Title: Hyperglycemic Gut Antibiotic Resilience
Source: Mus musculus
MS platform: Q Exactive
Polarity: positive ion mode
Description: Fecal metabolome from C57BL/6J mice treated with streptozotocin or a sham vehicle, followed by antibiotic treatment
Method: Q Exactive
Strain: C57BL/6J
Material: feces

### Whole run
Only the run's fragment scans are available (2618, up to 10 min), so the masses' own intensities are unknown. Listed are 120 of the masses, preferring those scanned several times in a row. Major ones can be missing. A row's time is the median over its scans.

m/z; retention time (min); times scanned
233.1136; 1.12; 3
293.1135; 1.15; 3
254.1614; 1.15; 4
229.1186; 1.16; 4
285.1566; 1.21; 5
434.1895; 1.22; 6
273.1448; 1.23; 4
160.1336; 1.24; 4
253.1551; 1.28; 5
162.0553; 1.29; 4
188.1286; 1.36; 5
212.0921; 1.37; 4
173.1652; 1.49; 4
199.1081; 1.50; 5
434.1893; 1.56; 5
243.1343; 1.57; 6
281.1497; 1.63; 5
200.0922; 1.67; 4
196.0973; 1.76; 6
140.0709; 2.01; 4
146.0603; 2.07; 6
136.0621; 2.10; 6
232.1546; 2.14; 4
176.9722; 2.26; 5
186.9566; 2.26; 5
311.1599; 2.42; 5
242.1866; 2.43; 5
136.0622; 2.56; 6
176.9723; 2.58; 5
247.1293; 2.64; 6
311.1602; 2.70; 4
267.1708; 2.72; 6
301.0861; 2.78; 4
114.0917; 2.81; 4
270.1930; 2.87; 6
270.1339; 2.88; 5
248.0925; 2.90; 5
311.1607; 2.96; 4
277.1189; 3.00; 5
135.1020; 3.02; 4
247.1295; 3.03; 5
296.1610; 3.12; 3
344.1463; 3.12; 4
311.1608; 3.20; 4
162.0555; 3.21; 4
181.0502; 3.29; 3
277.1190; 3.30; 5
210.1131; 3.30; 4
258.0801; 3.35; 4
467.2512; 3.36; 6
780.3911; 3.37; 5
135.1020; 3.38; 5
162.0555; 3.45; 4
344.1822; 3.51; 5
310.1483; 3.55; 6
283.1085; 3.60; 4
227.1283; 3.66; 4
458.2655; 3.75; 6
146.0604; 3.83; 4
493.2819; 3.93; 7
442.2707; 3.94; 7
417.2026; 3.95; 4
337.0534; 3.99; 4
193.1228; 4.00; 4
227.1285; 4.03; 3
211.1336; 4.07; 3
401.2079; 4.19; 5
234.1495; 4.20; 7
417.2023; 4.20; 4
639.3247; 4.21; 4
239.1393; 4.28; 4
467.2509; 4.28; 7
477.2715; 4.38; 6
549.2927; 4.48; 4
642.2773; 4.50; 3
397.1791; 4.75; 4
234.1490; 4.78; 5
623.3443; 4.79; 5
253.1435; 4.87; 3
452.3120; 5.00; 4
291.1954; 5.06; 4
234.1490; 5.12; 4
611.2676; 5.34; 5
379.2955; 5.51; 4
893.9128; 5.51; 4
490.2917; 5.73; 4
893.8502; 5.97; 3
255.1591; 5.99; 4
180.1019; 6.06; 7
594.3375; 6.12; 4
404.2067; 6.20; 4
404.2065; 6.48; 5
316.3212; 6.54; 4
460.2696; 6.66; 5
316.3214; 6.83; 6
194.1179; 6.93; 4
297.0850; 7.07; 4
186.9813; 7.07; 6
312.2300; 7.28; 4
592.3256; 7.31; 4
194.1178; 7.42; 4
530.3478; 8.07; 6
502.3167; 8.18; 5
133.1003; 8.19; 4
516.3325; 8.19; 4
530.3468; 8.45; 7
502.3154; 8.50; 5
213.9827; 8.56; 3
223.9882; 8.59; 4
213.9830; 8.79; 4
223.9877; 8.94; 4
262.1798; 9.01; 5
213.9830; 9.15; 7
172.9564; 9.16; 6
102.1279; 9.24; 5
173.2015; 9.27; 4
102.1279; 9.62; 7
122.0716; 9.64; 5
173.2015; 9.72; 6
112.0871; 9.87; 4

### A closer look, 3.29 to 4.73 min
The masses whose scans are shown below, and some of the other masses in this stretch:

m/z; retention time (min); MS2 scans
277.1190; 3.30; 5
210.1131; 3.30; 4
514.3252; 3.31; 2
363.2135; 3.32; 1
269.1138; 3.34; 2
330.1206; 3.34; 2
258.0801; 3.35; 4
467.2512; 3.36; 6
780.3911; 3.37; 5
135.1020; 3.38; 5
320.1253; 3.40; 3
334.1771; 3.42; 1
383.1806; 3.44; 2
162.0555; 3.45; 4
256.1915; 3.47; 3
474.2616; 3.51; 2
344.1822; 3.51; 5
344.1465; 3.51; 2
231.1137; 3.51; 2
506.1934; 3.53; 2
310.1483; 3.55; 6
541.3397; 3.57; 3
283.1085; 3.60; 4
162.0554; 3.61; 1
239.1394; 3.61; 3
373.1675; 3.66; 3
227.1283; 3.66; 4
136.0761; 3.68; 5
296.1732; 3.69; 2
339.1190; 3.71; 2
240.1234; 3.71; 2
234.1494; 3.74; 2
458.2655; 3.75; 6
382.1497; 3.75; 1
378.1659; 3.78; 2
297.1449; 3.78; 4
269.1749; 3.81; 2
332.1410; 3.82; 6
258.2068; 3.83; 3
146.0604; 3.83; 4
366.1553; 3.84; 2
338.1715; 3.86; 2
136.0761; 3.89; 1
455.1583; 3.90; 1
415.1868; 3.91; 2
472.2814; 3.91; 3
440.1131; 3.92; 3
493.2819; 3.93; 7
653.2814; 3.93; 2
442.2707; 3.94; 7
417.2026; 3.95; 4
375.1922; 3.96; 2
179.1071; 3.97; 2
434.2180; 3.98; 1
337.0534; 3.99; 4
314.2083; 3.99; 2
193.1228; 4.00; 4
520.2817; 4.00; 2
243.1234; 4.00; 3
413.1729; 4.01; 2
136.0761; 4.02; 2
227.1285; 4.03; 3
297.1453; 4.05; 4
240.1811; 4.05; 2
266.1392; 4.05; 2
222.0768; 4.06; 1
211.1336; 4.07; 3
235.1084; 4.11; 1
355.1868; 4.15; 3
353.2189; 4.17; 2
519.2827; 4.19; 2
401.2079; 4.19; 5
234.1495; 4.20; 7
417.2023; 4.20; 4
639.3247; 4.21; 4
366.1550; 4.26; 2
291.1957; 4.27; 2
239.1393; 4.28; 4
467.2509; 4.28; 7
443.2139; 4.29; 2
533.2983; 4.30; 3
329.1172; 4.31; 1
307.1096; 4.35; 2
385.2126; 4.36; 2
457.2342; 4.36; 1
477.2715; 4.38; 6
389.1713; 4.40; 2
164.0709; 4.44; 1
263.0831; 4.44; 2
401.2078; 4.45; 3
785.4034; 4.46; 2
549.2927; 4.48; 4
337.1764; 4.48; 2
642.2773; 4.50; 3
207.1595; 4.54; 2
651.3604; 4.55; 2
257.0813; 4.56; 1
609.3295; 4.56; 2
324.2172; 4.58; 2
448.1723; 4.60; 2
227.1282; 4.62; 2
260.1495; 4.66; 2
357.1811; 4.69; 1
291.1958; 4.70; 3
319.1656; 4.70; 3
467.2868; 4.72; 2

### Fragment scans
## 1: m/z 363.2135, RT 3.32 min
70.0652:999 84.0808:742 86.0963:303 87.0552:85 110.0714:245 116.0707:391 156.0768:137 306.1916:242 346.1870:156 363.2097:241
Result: Precursor loses NH3 to 346.1870. Tentative formulas, best first: C16H31N2O7+ 0.76; C17H35N2O2S2+ 0.20. If C16H31N2O7+: fragments: 346.1870 C16H28NO7+, 306.1916 C14H28NO6+, 116.0707 C5H10NO2+, 87.0552 C3H7N2O+, 86.0963 C5H12N+, 84.0808 C5H10N+, 70.0652 C4H8N+. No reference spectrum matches.

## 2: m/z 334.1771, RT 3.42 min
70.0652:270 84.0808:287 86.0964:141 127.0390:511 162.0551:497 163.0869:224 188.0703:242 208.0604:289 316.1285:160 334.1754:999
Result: Ion C17H24N3O4+, likely [M+H]+ of C17H23N3O4; structure open. Estimated probability 0.83.
Fragment ions: 70.0652 = C4H8N+; 84.0808 = C5H10N+; 86.0964 = C5H12N+; 127.0390 = C6H7O3+; 162.0551 = C9H8NO2+; 163.0869 = C9H11N2O+; 188.0703 = C11H10NO2+; 208.0604 = C10H10NO4+; 334.1754 = C17H24N3O4+ precursor

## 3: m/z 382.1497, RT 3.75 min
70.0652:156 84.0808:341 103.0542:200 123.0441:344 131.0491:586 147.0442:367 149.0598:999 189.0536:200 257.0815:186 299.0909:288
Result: Composition C18H24NO8+; not identified further. Estimated probability 1.00.
Fragment ions: 103.0542 = C8H7+; 123.0441 = C7H7O2+; 131.0491 = C9H7O+; 147.0442 = C9H7O2+; 149.0598 = C9H9O2+; 257.0815 = C15H13O4+; 299.0909 = C17H15O5+

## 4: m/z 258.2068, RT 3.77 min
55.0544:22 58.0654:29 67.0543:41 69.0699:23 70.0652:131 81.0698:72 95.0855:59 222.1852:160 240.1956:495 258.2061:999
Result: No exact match. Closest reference: swainsonine, OC1CN2CCCC(O)C2C1O ([M+H]+ 174.1125), shifted by +84.0939 (+C6H12). Formula C14H27NO3, [M+H]+. The formula is firmer than the structure.
Fragment ions: 67.0543 = C5H7+; 69.0699 = C5H9+; 70.0652 = C4H8N+; 81.0698 = C6H9+; 222.1852 = C14H24NO+ (loss of 2 H2O); 240.1956 = C14H26NO2+ (loss of H2O); 258.2061 = C14H28NO3+ precursor

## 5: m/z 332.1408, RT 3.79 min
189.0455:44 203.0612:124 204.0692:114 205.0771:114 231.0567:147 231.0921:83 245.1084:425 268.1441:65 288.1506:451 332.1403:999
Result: Composition C17H19FN3O3+; not identified further. Estimated probability 1.00. Class: Quinolines and derivatives.
Fragment ions: 189.0455 = C10H6FN2O+; 205.0771 = C11H10FN2O+; 231.0567 = C12H8FN2O2+; 268.1441 = C16H18N3O+ (loss of CHFO2); 288.1506 = C16H19FN3O+ (loss of CO2); 332.1403 = C17H19FN3O3+ precursor

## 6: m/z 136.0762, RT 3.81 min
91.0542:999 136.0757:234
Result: Composition C8H10NO+; not identified further. Estimated probability 1.00. Class: Benzene and substituted derivatives.
Fragment ions: 91.0542 = C7H7+ (loss of CH3NO); 136.0757 = C8H10NO+ precursor

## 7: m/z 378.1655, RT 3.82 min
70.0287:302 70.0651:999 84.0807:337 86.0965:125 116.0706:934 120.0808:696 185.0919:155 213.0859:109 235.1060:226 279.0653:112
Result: Ion C18H24N3O6+, likely [M+H]+ of C18H23N3O6; structure open. Estimated probability 0.98.
Candidates for C18H23N3O6 [M+H]+, with the chance of each: Asp-Phe-Pro, NC(CC(=O)O)C(=O)NC(Cc1ccccc1)C(=O)N1CCCC1C(=O)O (0.19); not listed (0.81)
Fragment ions: 70.0287 = C3H4NO+; 70.0651 = C4H8N+; 84.0807 = C5H10N+; 86.0965 = C5H12N+; 116.0706 = C5H10NO2+; 120.0808 = C8H10N+; 185.0919 = C8H13N2O3+

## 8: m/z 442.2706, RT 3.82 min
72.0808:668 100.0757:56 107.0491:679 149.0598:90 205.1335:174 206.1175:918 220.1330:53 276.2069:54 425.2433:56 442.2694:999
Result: Ion C25H36N3O4+, likely [M+H]+ of C25H35N3O4; structure open. Estimated probability 0.98. Class: Phenols.
Candidates for C25H35N3O4 [M+H]+, with the chance of each: NCCCCN(CCCNC(=O)CCc1ccc(O)cc1)C(=O)CCc1ccc(O)cc1 (in silico) (0.17); O=C(CCc1ccc(O)cc1)NCCCCNCCCNC(=O)CCc1ccc(O)cc1 (in silico) (0.03); not listed (0.80)
Fragment ions: 72.0808 = C4H10N+; 100.0757 = C5H10NO+; 107.0491 = C7H7O+; 149.0598 = C9H9O2+; 205.1335 = C12H17N2O+; 206.1175 = C12H16NO2+; 220.1330 = C13H18NO2+; 276.2069 = C16H26N3O+; 425.2433 = C25H33N2O4+ (loss of NH3); 442.2694 = C25H36N3O4+ precursor

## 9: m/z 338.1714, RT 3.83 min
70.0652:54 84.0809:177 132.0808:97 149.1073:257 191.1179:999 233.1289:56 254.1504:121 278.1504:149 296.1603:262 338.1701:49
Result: Composition C16H24N3O5+; not identified further. Estimated probability 0.94. Class: Carboxylic acids and derivatives.
Fragment ions: 70.0652 = C4H8N+; 84.0809 = C5H10N+; 132.0808 = C9H10N+; 149.1073 = C9H13N2+; 191.1179 = C11H15N2O+; 233.1289 = C13H17N2O2+; 254.1504 = C12H20N3O3+ (loss of C4H4O2); 278.1504 = C14H20N3O3+ (loss of C2H4O2); 296.1603 = C14H22N3O4+ (loss of C2H2O); 338.1701 = C16H24N3O5+ precursor

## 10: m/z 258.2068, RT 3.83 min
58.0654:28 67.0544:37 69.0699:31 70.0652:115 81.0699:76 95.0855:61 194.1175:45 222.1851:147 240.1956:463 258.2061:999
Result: Ion C14H28NO3+, likely [M+H]+ of C14H27NO3; structure open. Estimated probability 0.97.
Candidates for C14H27NO3 [M+H]+, with the chance of each: CC1NC(CCCCCCCC(=O)O)CCC1O (0.46); not listed (0.54)
Fragment ions: 58.0654 = C3H8N+; 67.0544 = C5H7+; 69.0699 = C5H9+; 70.0652 = C4H8N+; 81.0699 = C6H9+; 95.0855 = C7H11+; 222.1851 = C14H24NO+ (loss of 2 H2O); 240.1956 = C14H26NO2+ (loss of H2O); 258.2061 = C14H28NO3+ precursor

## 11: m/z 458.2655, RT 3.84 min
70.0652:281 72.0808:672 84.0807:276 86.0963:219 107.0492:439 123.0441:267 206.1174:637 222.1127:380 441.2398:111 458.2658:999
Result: Ion C25H36N3O5+, likely [M+H]+ of C25H35N3O5; structure open. Estimated probability 0.95. Class: Phenols.
Fragment ions: 70.0652 = C4H8N+; 72.0808 = C4H10N+; 84.0807 = C5H10N+; 86.0963 = C5H12N+; 107.0492 = C7H7O+; 123.0441 = C7H7O2+; 206.1174 = C12H16NO2+; 222.1127 = C12H16NO3+; 441.2398 = C25H33N2O5+ (loss of NH3); 458.2658 = C25H36N3O5+ precursor

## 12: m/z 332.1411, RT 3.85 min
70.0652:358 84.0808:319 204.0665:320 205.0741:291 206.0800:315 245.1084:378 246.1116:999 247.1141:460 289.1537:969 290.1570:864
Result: Ion C17H19FN3O3+, likely [M+H]+ of C17H18FN3O3; structure open. Estimated probability 1.00. Class: Quinolines and derivatives.
Fragment ions: 70.0652 = C4H8N+; 84.0808 = C5H10N+; 204.0665 = C11H10NO3+; 205.0741 = C11H11NO3+•; 245.1084 = C14H14FN2O+ (loss of C3H5NO2); 246.1116 = C14H16NO3+ (loss of C3H3FN2)

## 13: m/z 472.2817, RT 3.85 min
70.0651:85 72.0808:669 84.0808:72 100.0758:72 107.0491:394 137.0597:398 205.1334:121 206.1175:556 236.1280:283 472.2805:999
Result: Ion C26H38N3O5+, likely [M+H]+ of C26H37N3O5; structure open. Estimated probability 0.93. Class: Phenols.
Candidates for C26H37N3O5 [M+H]+, with the chance of each: COc1cc(CCC(=O)NCCCN(CCCCN)C(=O)CCc2ccc(O)cc2)ccc1O (in silico) (0.12); COc1cc(CCC(=O)N(CCCCN)CCCNC(=O)CCc2ccc(O)cc2)ccc1O (in silico) (0.05); not listed (0.83)
Fragment ions: 70.0651 = C4H8N+; 72.0808 = C4H10N+; 84.0808 = C5H10N+; 100.0758 = C5H10NO+; 107.0491 = C7H7O+; 137.0597 = C8H9O2+; 205.1334 = C12H17N2O+; 206.1175 = C12H16NO2+; 236.1280 = C13H18NO3+; 472.2805 = C26H38N3O5+ precursor

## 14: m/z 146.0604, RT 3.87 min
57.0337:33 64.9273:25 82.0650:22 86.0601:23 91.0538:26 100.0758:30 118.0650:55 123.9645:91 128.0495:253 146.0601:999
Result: Composition C9H8NO+; not identified further. Estimated probability 1.00.
Fragment ions: 57.0337 = C3H5O+ (loss of C6H3N); 91.0538 = C7H7+ (loss of C2HNO); 118.0650 = C8H8N+ (loss of CO); 128.0495 = C9H6N+ (loss of H2O); 146.0601 = C9H8NO+ precursor

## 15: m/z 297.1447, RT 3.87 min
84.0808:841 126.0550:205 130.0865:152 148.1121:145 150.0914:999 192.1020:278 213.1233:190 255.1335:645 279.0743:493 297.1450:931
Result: Ion C14H21N2O5+, likely [M+H]+ of C14H20N2O5; structure open. Estimated probability 0.78. Class: Carboxylic acids and derivatives.
Fragment ions: 84.0808 = C5H10N+; 126.0550 = C6H8NO2+; 130.0865 = C6H12NO2+; 148.1121 = C10H14N+; 150.0914 = C9H12NO+; 192.1020 = C11H14NO2+; 213.1233 = C10H17N2O3+ (loss of C4H4O2); 255.1335 = C12H19N2O4+ (loss of C2H2O); 297.1450 = C14H21N2O5+ precursor

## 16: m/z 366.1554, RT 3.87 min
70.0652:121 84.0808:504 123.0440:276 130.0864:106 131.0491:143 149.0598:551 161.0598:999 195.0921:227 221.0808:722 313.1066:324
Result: Composition C18H24NO7+; not identified further. Estimated probability 1.00.
Fragment ions: 123.0440 = C7H7O2+; 131.0491 = C9H7O+; 149.0598 = C9H9O2+; 161.0598 = C10H9O2+; 221.0808 = C12H13O4+; 313.1066 = C18H17O5+ (loss of 2 H2O + NH3)

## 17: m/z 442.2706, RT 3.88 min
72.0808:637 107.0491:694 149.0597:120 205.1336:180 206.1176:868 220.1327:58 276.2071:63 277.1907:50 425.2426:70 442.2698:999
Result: Ion C25H36N3O4+, likely [M+H]+ of C25H35N3O4; structure open. Estimated probability 0.98. Class: Phenols.
Candidates for C25H35N3O4 [M+H]+, with the chance of each: NCCCCN(CCCNC(=O)CCc1ccc(O)cc1)C(=O)CCc1ccc(O)cc1 (in silico) (0.17); O=C(CCc1ccc(O)cc1)NCCCCNCCCNC(=O)CCc1ccc(O)cc1 (in silico) (0.03); not listed (0.80)
Fragment ions: 72.0808 = C4H10N+; 107.0491 = C7H7O+; 149.0597 = C9H9O2+; 205.1336 = C12H17N2O+; 206.1176 = C12H16NO2+; 220.1327 = C13H18NO2+; 276.2071 = C16H26N3O+; 277.1907 = C16H25N2O2+; 425.2426 = C25H33N2O4+ (loss of NH3); 442.2698 = C25H36N3O4+ precursor

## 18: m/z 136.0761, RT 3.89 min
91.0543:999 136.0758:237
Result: Composition C8H10NO+; not identified further. Estimated probability 1.00. Class: Benzene and substituted derivatives.
Fragment ions: 91.0543 = C7H7+ (loss of CH3NO); 136.0758 = C8H10NO+ precursor

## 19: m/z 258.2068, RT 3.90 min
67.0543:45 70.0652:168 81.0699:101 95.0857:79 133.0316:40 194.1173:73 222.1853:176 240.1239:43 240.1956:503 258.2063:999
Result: Ion C14H28NO3+, likely [M+H]+ of C14H27NO3; structure open. Estimated probability 0.96.
Candidates for C14H27NO3 [M+H]+, with the chance of each: CC1NC(CCCCCCCC(=O)O)CCC1O (0.46); not listed (0.54)
Fragment ions: 67.0543 = C5H7+; 70.0652 = C4H8N+; 81.0699 = C6H9+; 95.0857 = C7H11+; 222.1853 = C14H24NO+ (loss of 2 H2O); 240.1956 = C14H26NO2+ (loss of H2O); 258.2063 = C14H28NO3+ precursor

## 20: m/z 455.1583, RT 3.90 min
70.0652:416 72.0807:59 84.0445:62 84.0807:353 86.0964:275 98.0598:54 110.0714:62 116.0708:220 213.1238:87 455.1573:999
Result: Ion C22H28KN2O6+, likely [M+K]+ of C22H28N2O6; structure open. Estimated probability 0.92. Class: Phenols. This ion alone may not settle the call.
Fragment ions: 70.0652 = C4H8N+; 72.0807 = C4H10N+; 84.0445 = C4H6NO+; 84.0807 = C5H10N+; 86.0964 = C5H12N+; 98.0598 = C5H8NO+; 116.0708 = C5H10NO2+; 213.1238 = C10H17N2O3+; 455.1573 = C22H28KN2O6+ precursor

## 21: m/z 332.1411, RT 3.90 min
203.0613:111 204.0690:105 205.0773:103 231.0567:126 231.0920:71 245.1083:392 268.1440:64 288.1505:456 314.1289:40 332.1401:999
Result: Ion C17H19FN3O3+, likely [M+H]+ of C17H18FN3O3; structure open. Estimated probability 0.98. Class: Quinolines and derivatives.
Fragment ions: 205.0773 = C11H10FN2O+; 231.0567 = C12H8FN2O2+; 268.1440 = C16H18N3O+ (loss of CHFO2); 288.1505 = C16H19FN3O+ (loss of CO2); 314.1289 = C17H17FN3O2+ (loss of H2O); 332.1401 = C17H19FN3O3+ precursor

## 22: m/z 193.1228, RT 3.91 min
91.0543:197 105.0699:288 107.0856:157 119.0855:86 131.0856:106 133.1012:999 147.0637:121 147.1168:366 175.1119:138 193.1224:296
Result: Composition C12H17O2+; not identified further. Estimated probability 1.00.
Fragment ions: 91.0543 = C7H7+; 105.0699 = C8H9+ (loss of C4H8O2); 107.0856 = C8H11+ (loss of C4H6O2); 119.0855 = C9H11+ (loss of C3H6O2); 131.0856 = C10H11+ (loss of C2H6O2); 133.1012 = C10H13+ (loss of C2H4O2); 147.1168 = C11H15+ (loss of CH2O2); 175.1119 = C12H15O+ (loss of H2O); 193.1224 = C12H17O2+ precursor

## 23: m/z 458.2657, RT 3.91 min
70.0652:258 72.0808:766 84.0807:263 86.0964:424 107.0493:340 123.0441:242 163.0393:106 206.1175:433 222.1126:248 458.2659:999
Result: Ion C25H36N3O5+, likely [M+H]+ of C25H35N3O5; structure open. Estimated probability 0.93. Class: Phenols.
Fragment ions: 70.0652 = C4H8N+; 72.0808 = C4H10N+; 84.0807 = C5H10N+; 86.0964 = C5H12N+; 107.0493 = C7H7O+; 123.0441 = C7H7O2+; 163.0393 = C9H7O3+; 206.1175 = C12H16NO2+; 222.1126 = C12H16NO3+; 458.2659 = C25H36N3O5+ precursor

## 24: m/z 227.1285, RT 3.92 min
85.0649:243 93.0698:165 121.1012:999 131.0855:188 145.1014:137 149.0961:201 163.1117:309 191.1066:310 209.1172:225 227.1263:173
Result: Ion C12H19O4+, likely [M+H]+ of C12H18O4; structure open. Estimated probability 0.70.
Candidates for C12H18O4 [M+H]+, with the chance of each: 12-hydroxyjasmonic acid, O=C(O)CC1CCC(=O)C1CC=CCCO (0.14); 5-[4-(5-oxooxolan-2-yl)butyl]oxolan-2-one, O=C1CCC(CCCCC2CCC(=O)O2)O1 (0.14); not listed (0.72)
Fragment ions: 85.0649 = C5H9O+; 93.0698 = C7H9+; 121.1012 = C9H13+; 131.0855 = C10H11+; 145.1014 = C11H13+; 149.0961 = C10H13O+ (loss of C2H6O3); 163.1117 = C11H15O+ (loss of CH2O2 + H2O); 191.1066 = C12H15O2+ (loss of 2 H2O); 209.1172 = C12H17O3+ (loss of H2O); 227.1263 = C12H19O4+ precursor

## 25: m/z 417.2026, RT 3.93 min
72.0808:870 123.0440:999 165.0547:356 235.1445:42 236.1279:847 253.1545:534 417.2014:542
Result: Comes out with scan 20, and together they fit one molecule, C22H28N2O6, as [M+K]+ there and [M+H]+ here. So this ion is probably C22H29N2O6+.
Fragment ions: 72.0808 = C4H10N+; 123.0440 = C7H7O2+; 165.0547 = C9H9O3+; 235.1445 = C13H19N2O2+; 236.1279 = C13H18NO3+; 253.1545 = C13H21N2O3+; 417.2014 = C22H29N2O6+ precursor

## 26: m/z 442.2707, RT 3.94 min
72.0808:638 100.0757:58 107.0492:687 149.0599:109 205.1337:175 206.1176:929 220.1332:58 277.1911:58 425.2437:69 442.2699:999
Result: Ion C25H36N3O4+, likely [M+H]+ of C25H35N3O4; structure open. Estimated probability 0.98. Class: Phenols.
Candidates for C25H35N3O4 [M+H]+, with the chance of each: NCCCCN(CCCNC(=O)CCc1ccc(O)cc1)C(=O)CCc1ccc(O)cc1 (in silico) (0.17); O=C(CCc1ccc(O)cc1)NCCCCNCCCNC(=O)CCc1ccc(O)cc1 (in silico) (0.03); not listed (0.80)
Fragment ions: 72.0808 = C4H10N+; 100.0757 = C5H10NO+; 107.0492 = C7H7O+; 149.0599 = C9H9O2+; 205.1337 = C12H17N2O+; 206.1176 = C12H16NO2+; 220.1332 = C13H18NO2+; 277.1911 = C16H25N2O2+; 425.2437 = C25H33N2O4+ (loss of NH3); 442.2699 = C25H36N3O4+ precursor

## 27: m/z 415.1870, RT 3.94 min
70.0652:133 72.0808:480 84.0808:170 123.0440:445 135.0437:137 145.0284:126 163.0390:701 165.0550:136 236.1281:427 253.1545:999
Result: Ion C22H27N2O6+, likely [M+H]+ of C22H26N2O6; structure open. Estimated probability 1.00. Class: Cinnamic acids and derivatives.
Candidates for C22H26N2O6 [M+H]+, with the chance of each: O=C(C=Cc1ccc(O)c(O)c1)NCCCCNC(=O)CCc1ccc(O)c(O)c1 (in silico) (0.22); not listed (0.78)
Fragment ions: 70.0652 = C4H8N+; 72.0808 = C4H10N+; 84.0808 = C5H10N+; 123.0440 = C7H7O2+; 135.0437 = C8H7O2+; 145.0284 = C9H5O2+; 163.0390 = C9H7O3+; 165.0550 = C9H9O3+; 236.1281 = C13H18NO3+; 253.1545 = C13H21N2O3+

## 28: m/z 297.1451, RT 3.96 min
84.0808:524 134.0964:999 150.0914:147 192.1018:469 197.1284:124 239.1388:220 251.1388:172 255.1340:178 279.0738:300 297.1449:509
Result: Ion C14H21N2O5+, likely [M+H]+ of C14H20N2O5; structure open. Estimated probability 0.93.
Fragment ions: 84.0808 = C5H10N+; 134.0964 = C9H12N+; 150.0914 = C9H12NO+; 192.1018 = C11H14NO2+; 197.1284 = C10H17N2O2+; 239.1388 = C12H19N2O3+ (loss of C2H2O2); 251.1388 = C13H19N2O3+ (loss of CH2O2); 255.1340 = C12H19N2O4+ (loss of C2H2O); 297.1449 = C14H21N2O5+ precursor

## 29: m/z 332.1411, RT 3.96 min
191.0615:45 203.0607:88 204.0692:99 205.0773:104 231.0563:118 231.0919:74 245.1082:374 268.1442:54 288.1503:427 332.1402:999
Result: Ion C17H19FN3O3+, likely [M+H]+ of C17H18FN3O3; structure open. Estimated probability 0.98. Class: Quinolines and derivatives.
Fragment ions: 191.0615 = C10H8FN2O+; 205.0773 = C11H10FN2O+; 231.0563 = C12H8FN2O2+; 231.0919 = C16H11N2+; 268.1442 = C16H18N3O+ (loss of CHFO2); 288.1503 = C16H19FN3O+ (loss of CO2); 332.1402 = C17H19FN3O3+ precursor

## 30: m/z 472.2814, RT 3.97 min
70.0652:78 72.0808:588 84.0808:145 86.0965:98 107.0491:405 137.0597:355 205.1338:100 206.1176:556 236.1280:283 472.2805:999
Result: Ion C26H38N3O5+, likely [M+H]+ of C26H37N3O5; structure open. Estimated probability 0.92. Class: Phenols.
Candidates for C26H37N3O5 [M+H]+, with the chance of each: COc1cc(CCC(=O)NCCCN(CCCCN)C(=O)CCc2ccc(O)cc2)ccc1O (in silico) (0.12); COc1cc(CCC(=O)N(CCCCN)CCCNC(=O)CCc2ccc(O)cc2)ccc1O (in silico) (0.05); not listed (0.83)
Fragment ions: 70.0652 = C4H8N+; 72.0808 = C4H10N+; 84.0808 = C5H10N+; 86.0965 = C5H12N+; 107.0491 = C7H7O+; 137.0597 = C8H9O2+; 205.1338 = C12H17N2O+; 206.1176 = C12H16NO2+; 236.1280 = C13H18NO3+; 472.2805 = C26H38N3O5+ precursor

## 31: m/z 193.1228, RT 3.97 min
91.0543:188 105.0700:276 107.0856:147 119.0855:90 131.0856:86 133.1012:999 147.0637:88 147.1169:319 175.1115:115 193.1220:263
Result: Composition C12H17O2+; not identified further. Estimated probability 1.00.
Fragment ions: 91.0543 = C7H7+; 105.0700 = C8H9+ (loss of C4H8O2); 107.0856 = C8H11+ (loss of C4H6O2); 119.0855 = C9H11+ (loss of C3H6O2); 131.0856 = C10H11+ (loss of C2H6O2); 133.1012 = C10H13+ (loss of C2H4O2); 147.1169 = C11H15+ (loss of CH2O2); 175.1115 = C12H15O+ (loss of H2O); 193.1220 = C12H17O2+ precursor

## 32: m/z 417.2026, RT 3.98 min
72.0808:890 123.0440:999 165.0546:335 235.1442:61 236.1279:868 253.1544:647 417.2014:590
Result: Elutes with scan 20, and together they fit one molecule, C22H28N2O6, as [M+K]+ there and [M+H]+ here. That would make the ion C22H29N2O6+.
Candidates for C22H28N2O6 [M+H]+, with the chance of each: O=C(CCc1ccc(O)c(O)c1)NCCCCNC(=O)CCc1ccc(O)c(O)c1 (in silico) (0.20); O=C(CCc1ccc(O)cc1O)NCCCCNC(=O)CCc1ccc(O)cc1O (0.04); not listed (0.76)
Fragment ions: 72.0808 = C4H10N+; 123.0440 = C7H7O2+; 165.0546 = C9H9O3+; 235.1442 = C13H19N2O2+; 236.1279 = C13H18NO3+; 253.1544 = C13H21N2O3+; 417.2014 = C22H29N2O6+ precursor

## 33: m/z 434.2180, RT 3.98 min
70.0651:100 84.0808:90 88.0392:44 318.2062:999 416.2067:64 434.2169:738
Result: Composition C23H32NO7+; not identified further. Estimated probability 0.95.
Fragment ions: 70.0651 = C4H8N+; 84.0808 = C5H10N+; 88.0392 = C3H6NO2+; 318.2062 = C19H28NO3+; 416.2067 = C23H30NO6+ (loss of H2O); 434.2169 = C23H32NO7+ precursor

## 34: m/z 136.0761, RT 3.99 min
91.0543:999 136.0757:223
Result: Composition C8H10NO+; not identified further. Estimated probability 1.00. Class: Benzene and substituted derivatives.
Fragment ions: 91.0543 = C7H7+ (loss of CH3NO); 136.0757 = C8H10NO+ precursor

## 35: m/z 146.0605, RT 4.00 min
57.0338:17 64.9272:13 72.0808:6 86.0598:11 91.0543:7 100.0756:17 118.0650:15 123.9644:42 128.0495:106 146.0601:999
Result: Composition C9H8NO+; not identified further. Estimated probability 1.00.
Fragment ions: 57.0338 = C3H5O+ (loss of C6H3N); 91.0543 = C7H7+ (loss of C2HNO); 118.0650 = C8H8N+ (loss of CO); 128.0495 = C9H6N+ (loss of H2O); 146.0601 = C9H8NO+ precursor

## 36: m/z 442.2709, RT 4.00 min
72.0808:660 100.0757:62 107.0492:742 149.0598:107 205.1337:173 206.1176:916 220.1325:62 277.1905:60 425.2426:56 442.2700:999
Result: Ion C25H36N3O4+, likely [M+H]+ of C25H35N3O4; structure open. Estimated probability 0.98. Class: Phenols.
Candidates for C25H35N3O4 [M+H]+, with the chance of each: NCCCCN(CCCNC(=O)CCc1ccc(O)cc1)C(=O)CCc1ccc(O)cc1 (in silico) (0.17); O=C(CCc1ccc(O)cc1)NCCCCNCCCNC(=O)CCc1ccc(O)cc1 (in silico) (0.03); not listed (0.80)
Fragment ions: 72.0808 = C4H10N+; 100.0757 = C5H10NO+; 107.0492 = C7H7O+; 149.0598 = C9H9O2+; 205.1337 = C12H17N2O+; 206.1176 = C12H16NO2+; 220.1325 = C13H18NO2+; 277.1905 = C16H25N2O2+; 425.2426 = C25H33N2O4+ (loss of NH3); 442.2700 = C25H36N3O4+ precursor

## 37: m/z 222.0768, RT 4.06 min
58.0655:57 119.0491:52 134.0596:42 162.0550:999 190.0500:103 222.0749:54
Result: Ion formula probably C11H12NO4+. Estimated probability 0.81.
Candidates for C11H11NO4 [M+H]+, with the chance of each: Methyl 5-hydroxyoxindole-3-acetate, COC(=O)CC1C(=O)Nc2ccc(O)cc21 (0.12); not listed (0.88)
Fragment ions: 58.0655 = C3H8N+; 119.0491 = C8H7O+; 134.0596 = C8H8NO+ (loss of C3H4O3); 162.0550 = C9H8NO2+ (loss of C2H4O2); 190.0500 = C10H8NO3+ (loss of CH4O); 222.0749 = C11H12NO4+ precursor

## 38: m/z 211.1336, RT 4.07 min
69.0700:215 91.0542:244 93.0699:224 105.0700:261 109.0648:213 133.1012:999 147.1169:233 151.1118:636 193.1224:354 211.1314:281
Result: C12H18O3, seen as [M+H]+. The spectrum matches Jasmonic acid, CCC=CCC1C(=O)CCC1CC(=O)O (MSI level 2).
Fragment ions: 69.0700 = C5H9+ (*CC=CCC); 91.0542 = C7H7+; 93.0699 = C7H9+; 105.0700 = C8H9+; 109.0648 = C7H9O+; 133.1012 = C10H13+ (loss of C2H6O3); 147.1169 = C11H15+ (loss of CH2O2 + H2O); 151.1118 = C10H15O+ (*C1CCC(=O)C1CC=CCC); 193.1224 = C12H17O2+ (loss of H2O); 211.1314 = C12H19O3+ precursor

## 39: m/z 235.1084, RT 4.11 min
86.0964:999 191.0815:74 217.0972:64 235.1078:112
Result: Best formula C12H14N2O3 as [M+H]+; not identified further.
Fragment ions: 191.0815 = C10H11N2O2+ (loss of C2H4O); 217.0972 = C12H13N2O2+ (loss of H2O); 235.1078 = C12H15N2O3+ precursor

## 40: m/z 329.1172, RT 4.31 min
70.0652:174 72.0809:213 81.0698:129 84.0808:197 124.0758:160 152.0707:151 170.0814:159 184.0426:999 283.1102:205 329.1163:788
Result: Ion C14H21N2O5S+, likely [M+H]+ of C14H20N2O5S; structure open. Estimated probability 0.72.
Fragment ions: 70.0652 = C4H8N+; 72.0809 = C4H10N+; 81.0698 = C6H9+; 84.0808 = C5H10N+; 124.0758 = C7H10NO+; 152.0707 = C8H10NO2+; 170.0814 = C8H12NO3+; 184.0426 = C8H10NO2S+; 283.1102 = C13H19N2O3S+ (loss of CH2O2); 329.1163 = C14H21N2O5S+ precursor

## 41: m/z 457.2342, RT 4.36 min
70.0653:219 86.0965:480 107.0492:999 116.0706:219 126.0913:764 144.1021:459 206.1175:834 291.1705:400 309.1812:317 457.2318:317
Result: Ion formula probably C25H33N2O6+. Estimated probability 0.50.
Candidates for C25H32N2O6 [M+H]+, with the chance of each: O=C(O)CCCN(CCCNC(=O)CCc1ccc(O)cc1)C(=O)CCc1ccc(O)cc1 (in silico) (0.12); not listed (0.88)
Fragment ions: 70.0653 = C4H8N+; 86.0965 = C5H12N+; 107.0492 = C7H7O+; 116.0706 = C5H10NO2+; 126.0913 = C7H12NO+; 144.1021 = C7H14NO2+; 206.1175 = C12H16NO2+; 291.1705 = C16H23N2O3+; 309.1812 = C16H25N2O4+; 457.2318 = C25H33N2O6+ precursor

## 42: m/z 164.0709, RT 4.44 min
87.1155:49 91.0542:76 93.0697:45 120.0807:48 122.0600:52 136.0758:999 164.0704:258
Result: Composition C9H10NO2+; not identified further. Estimated probability 0.99.
Fragment ions: 91.0542 = C7H7+ (loss of C2H3NO2); 93.0697 = C7H9+ (loss of C2HNO2); 120.0807 = C8H10N+ (loss of CO2); 122.0600 = C7H8NO+ (loss of C2H2O); 136.0758 = C8H10NO+ (loss of CO); 164.0704 = C9H10NO2+ precursor

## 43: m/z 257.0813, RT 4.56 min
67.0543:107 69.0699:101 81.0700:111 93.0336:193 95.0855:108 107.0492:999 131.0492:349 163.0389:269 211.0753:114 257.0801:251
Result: Ion C15H13O4+, likely [M+H]+ of C15H12O4; structure open. Estimated probability 0.81.
Candidates for C15H12O4 [M+H]+, with the chance of each: 2-(4-hydroxyphenyl)-2H-chromene-5,7-diol, Oc1ccc(C2C=Cc3c(O)cc(O)cc3O2)cc1 (in silico) (0.06); 3-(4-hydroxyphenyl)-4H-chromene-5,7-diol, Oc1ccc(C2=COc3cc(O)cc(O)c3C2)cc1 (0.04); not listed (0.90)
Fragment ions: 67.0543 = C5H7+; 93.0336 = C6H5O+; 107.0492 = C7H7O+; 131.0492 = C9H7O+; 163.0389 = C9H7O3+ (loss of C6H6O); 211.0753 = C14H11O2+ (loss of CH2O2); 257.0801 = C15H13O4+ precursor

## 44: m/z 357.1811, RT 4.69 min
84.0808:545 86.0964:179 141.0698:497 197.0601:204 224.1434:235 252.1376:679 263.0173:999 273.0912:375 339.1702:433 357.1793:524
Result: Precursor loses H2O to 339.1702. Small ions: 141.0698 C11H9+, 86.0964 C5H12N+, 84.0808 C5H10N+. No formula scored well. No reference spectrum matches.

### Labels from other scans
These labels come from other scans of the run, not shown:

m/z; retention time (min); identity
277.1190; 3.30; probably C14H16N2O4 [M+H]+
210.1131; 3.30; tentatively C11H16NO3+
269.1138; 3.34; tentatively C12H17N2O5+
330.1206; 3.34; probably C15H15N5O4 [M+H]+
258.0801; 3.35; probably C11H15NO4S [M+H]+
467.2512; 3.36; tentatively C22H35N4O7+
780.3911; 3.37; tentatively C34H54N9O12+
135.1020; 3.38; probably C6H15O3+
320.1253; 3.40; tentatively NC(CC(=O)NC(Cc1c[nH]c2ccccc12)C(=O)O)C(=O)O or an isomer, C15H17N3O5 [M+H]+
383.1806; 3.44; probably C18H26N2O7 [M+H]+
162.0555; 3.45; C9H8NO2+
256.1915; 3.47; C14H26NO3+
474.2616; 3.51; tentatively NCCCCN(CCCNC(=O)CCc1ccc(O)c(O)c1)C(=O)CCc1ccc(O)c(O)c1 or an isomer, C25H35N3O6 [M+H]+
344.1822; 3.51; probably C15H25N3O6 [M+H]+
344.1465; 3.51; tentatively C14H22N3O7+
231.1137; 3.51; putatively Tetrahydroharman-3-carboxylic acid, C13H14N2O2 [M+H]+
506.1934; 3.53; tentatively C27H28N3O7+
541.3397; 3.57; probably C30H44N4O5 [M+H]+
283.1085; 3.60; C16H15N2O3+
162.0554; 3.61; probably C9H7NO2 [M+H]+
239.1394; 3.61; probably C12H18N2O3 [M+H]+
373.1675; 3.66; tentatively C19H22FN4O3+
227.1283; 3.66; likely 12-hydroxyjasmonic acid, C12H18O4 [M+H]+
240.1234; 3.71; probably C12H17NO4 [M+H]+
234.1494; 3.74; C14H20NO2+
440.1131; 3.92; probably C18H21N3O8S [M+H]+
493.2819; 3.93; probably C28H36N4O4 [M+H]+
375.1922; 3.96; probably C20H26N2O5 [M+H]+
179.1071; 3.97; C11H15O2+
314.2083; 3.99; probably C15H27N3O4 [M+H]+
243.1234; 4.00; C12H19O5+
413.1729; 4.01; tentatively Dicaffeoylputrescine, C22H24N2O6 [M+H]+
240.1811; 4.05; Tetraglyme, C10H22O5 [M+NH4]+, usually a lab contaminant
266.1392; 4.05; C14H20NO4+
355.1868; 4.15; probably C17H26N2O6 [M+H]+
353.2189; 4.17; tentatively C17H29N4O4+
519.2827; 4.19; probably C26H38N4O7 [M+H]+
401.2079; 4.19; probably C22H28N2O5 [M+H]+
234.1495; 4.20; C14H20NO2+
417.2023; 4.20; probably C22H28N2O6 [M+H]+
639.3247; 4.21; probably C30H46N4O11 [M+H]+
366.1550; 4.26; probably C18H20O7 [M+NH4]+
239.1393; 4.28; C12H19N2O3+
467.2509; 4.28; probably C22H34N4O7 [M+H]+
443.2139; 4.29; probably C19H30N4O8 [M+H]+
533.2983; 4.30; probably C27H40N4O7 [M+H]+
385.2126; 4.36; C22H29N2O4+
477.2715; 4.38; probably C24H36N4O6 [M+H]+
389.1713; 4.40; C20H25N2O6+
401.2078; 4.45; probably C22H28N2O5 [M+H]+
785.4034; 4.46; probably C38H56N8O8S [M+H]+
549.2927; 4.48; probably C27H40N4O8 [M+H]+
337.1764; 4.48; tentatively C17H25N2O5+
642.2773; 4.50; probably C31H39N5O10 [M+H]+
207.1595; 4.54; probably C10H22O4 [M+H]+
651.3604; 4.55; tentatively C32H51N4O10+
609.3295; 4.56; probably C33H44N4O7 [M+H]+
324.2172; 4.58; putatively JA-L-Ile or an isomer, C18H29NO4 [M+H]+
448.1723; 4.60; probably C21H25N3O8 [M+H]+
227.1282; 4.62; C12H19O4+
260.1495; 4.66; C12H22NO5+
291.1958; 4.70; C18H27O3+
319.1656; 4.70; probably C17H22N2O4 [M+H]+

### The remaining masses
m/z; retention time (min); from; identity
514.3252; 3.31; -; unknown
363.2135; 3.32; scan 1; unknown
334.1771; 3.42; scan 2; probably C17H23N3O4 [M+H]+
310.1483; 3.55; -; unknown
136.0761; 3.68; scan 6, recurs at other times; C8H10NO+ (perhaps background, or a peak's tail)
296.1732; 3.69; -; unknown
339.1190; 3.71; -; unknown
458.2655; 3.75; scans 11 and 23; probably C25H35N3O5 [M+H]+
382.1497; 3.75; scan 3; C18H24NO8+
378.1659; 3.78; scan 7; probably C18H23N3O6 [M+H]+
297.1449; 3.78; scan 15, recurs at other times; probably C14H20N2O5 [M+H]+ (perhaps background, or a peak's tail)
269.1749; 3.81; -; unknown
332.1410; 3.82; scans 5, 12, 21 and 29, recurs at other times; probably C17H18FN3O3 [M+H]+ (perhaps background, or a peak's tail)
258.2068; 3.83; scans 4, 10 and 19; probably C14H27NO3 [M+H]+
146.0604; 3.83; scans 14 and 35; C9H8NO+
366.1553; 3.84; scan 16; C18H24NO7+
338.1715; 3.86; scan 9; C16H24N3O5+
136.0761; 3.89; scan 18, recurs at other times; C8H10NO+ (perhaps background, or a peak's tail)
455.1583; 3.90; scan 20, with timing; probably [M+K]+ of the molecule that gives 417.2026 (C22H28N2O6)
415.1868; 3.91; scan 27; probably C22H26N2O6 [M+H]+
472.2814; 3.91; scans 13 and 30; probably C26H37N3O5 [M+H]+
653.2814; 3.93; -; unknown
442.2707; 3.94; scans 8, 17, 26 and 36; probably C25H35N3O4 [M+H]+
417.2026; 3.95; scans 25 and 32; probably C22H28N2O6 [M+H]+
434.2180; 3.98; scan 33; C23H32NO7+
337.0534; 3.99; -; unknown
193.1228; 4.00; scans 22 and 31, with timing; probably [M+H-H2O]+ of the molecule that gives 211.1336 (putatively Jasmonic acid)
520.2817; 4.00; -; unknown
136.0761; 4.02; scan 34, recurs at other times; C8H10NO+ (perhaps background, or a peak's tail)
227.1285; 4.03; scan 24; probably C12H18O4 [M+H]+
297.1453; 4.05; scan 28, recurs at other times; probably C14H20N2O5 [M+H]+ (perhaps background, or a peak's tail)
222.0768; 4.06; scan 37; tentatively C11H12NO4+
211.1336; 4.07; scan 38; putatively Jasmonic acid, C12H18O3 [M+H]+
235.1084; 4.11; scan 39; probably C12H14N2O3 [M+H]+
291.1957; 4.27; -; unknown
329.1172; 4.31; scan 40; probably C14H20N2O5S [M+H]+
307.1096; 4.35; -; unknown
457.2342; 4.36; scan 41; tentatively C25H33N2O6+
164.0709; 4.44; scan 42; C9H10NO2+
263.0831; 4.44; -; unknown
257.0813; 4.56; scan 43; probably C15H12O4 [M+H]+
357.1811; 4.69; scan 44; unknown
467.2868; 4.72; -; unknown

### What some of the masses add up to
- At 3.95 min, 2 masses probably come from one molecule, C22H28N2O6: 417.2026 [M+H]+ and 455.1583 [M+K]+.
- At 4.07 min, 2 masses probably come from one molecule, putatively Jasmonic acid (C12H18O3): 211.1336 [M+H]+ and 193.1228 [M+H-H2O]+.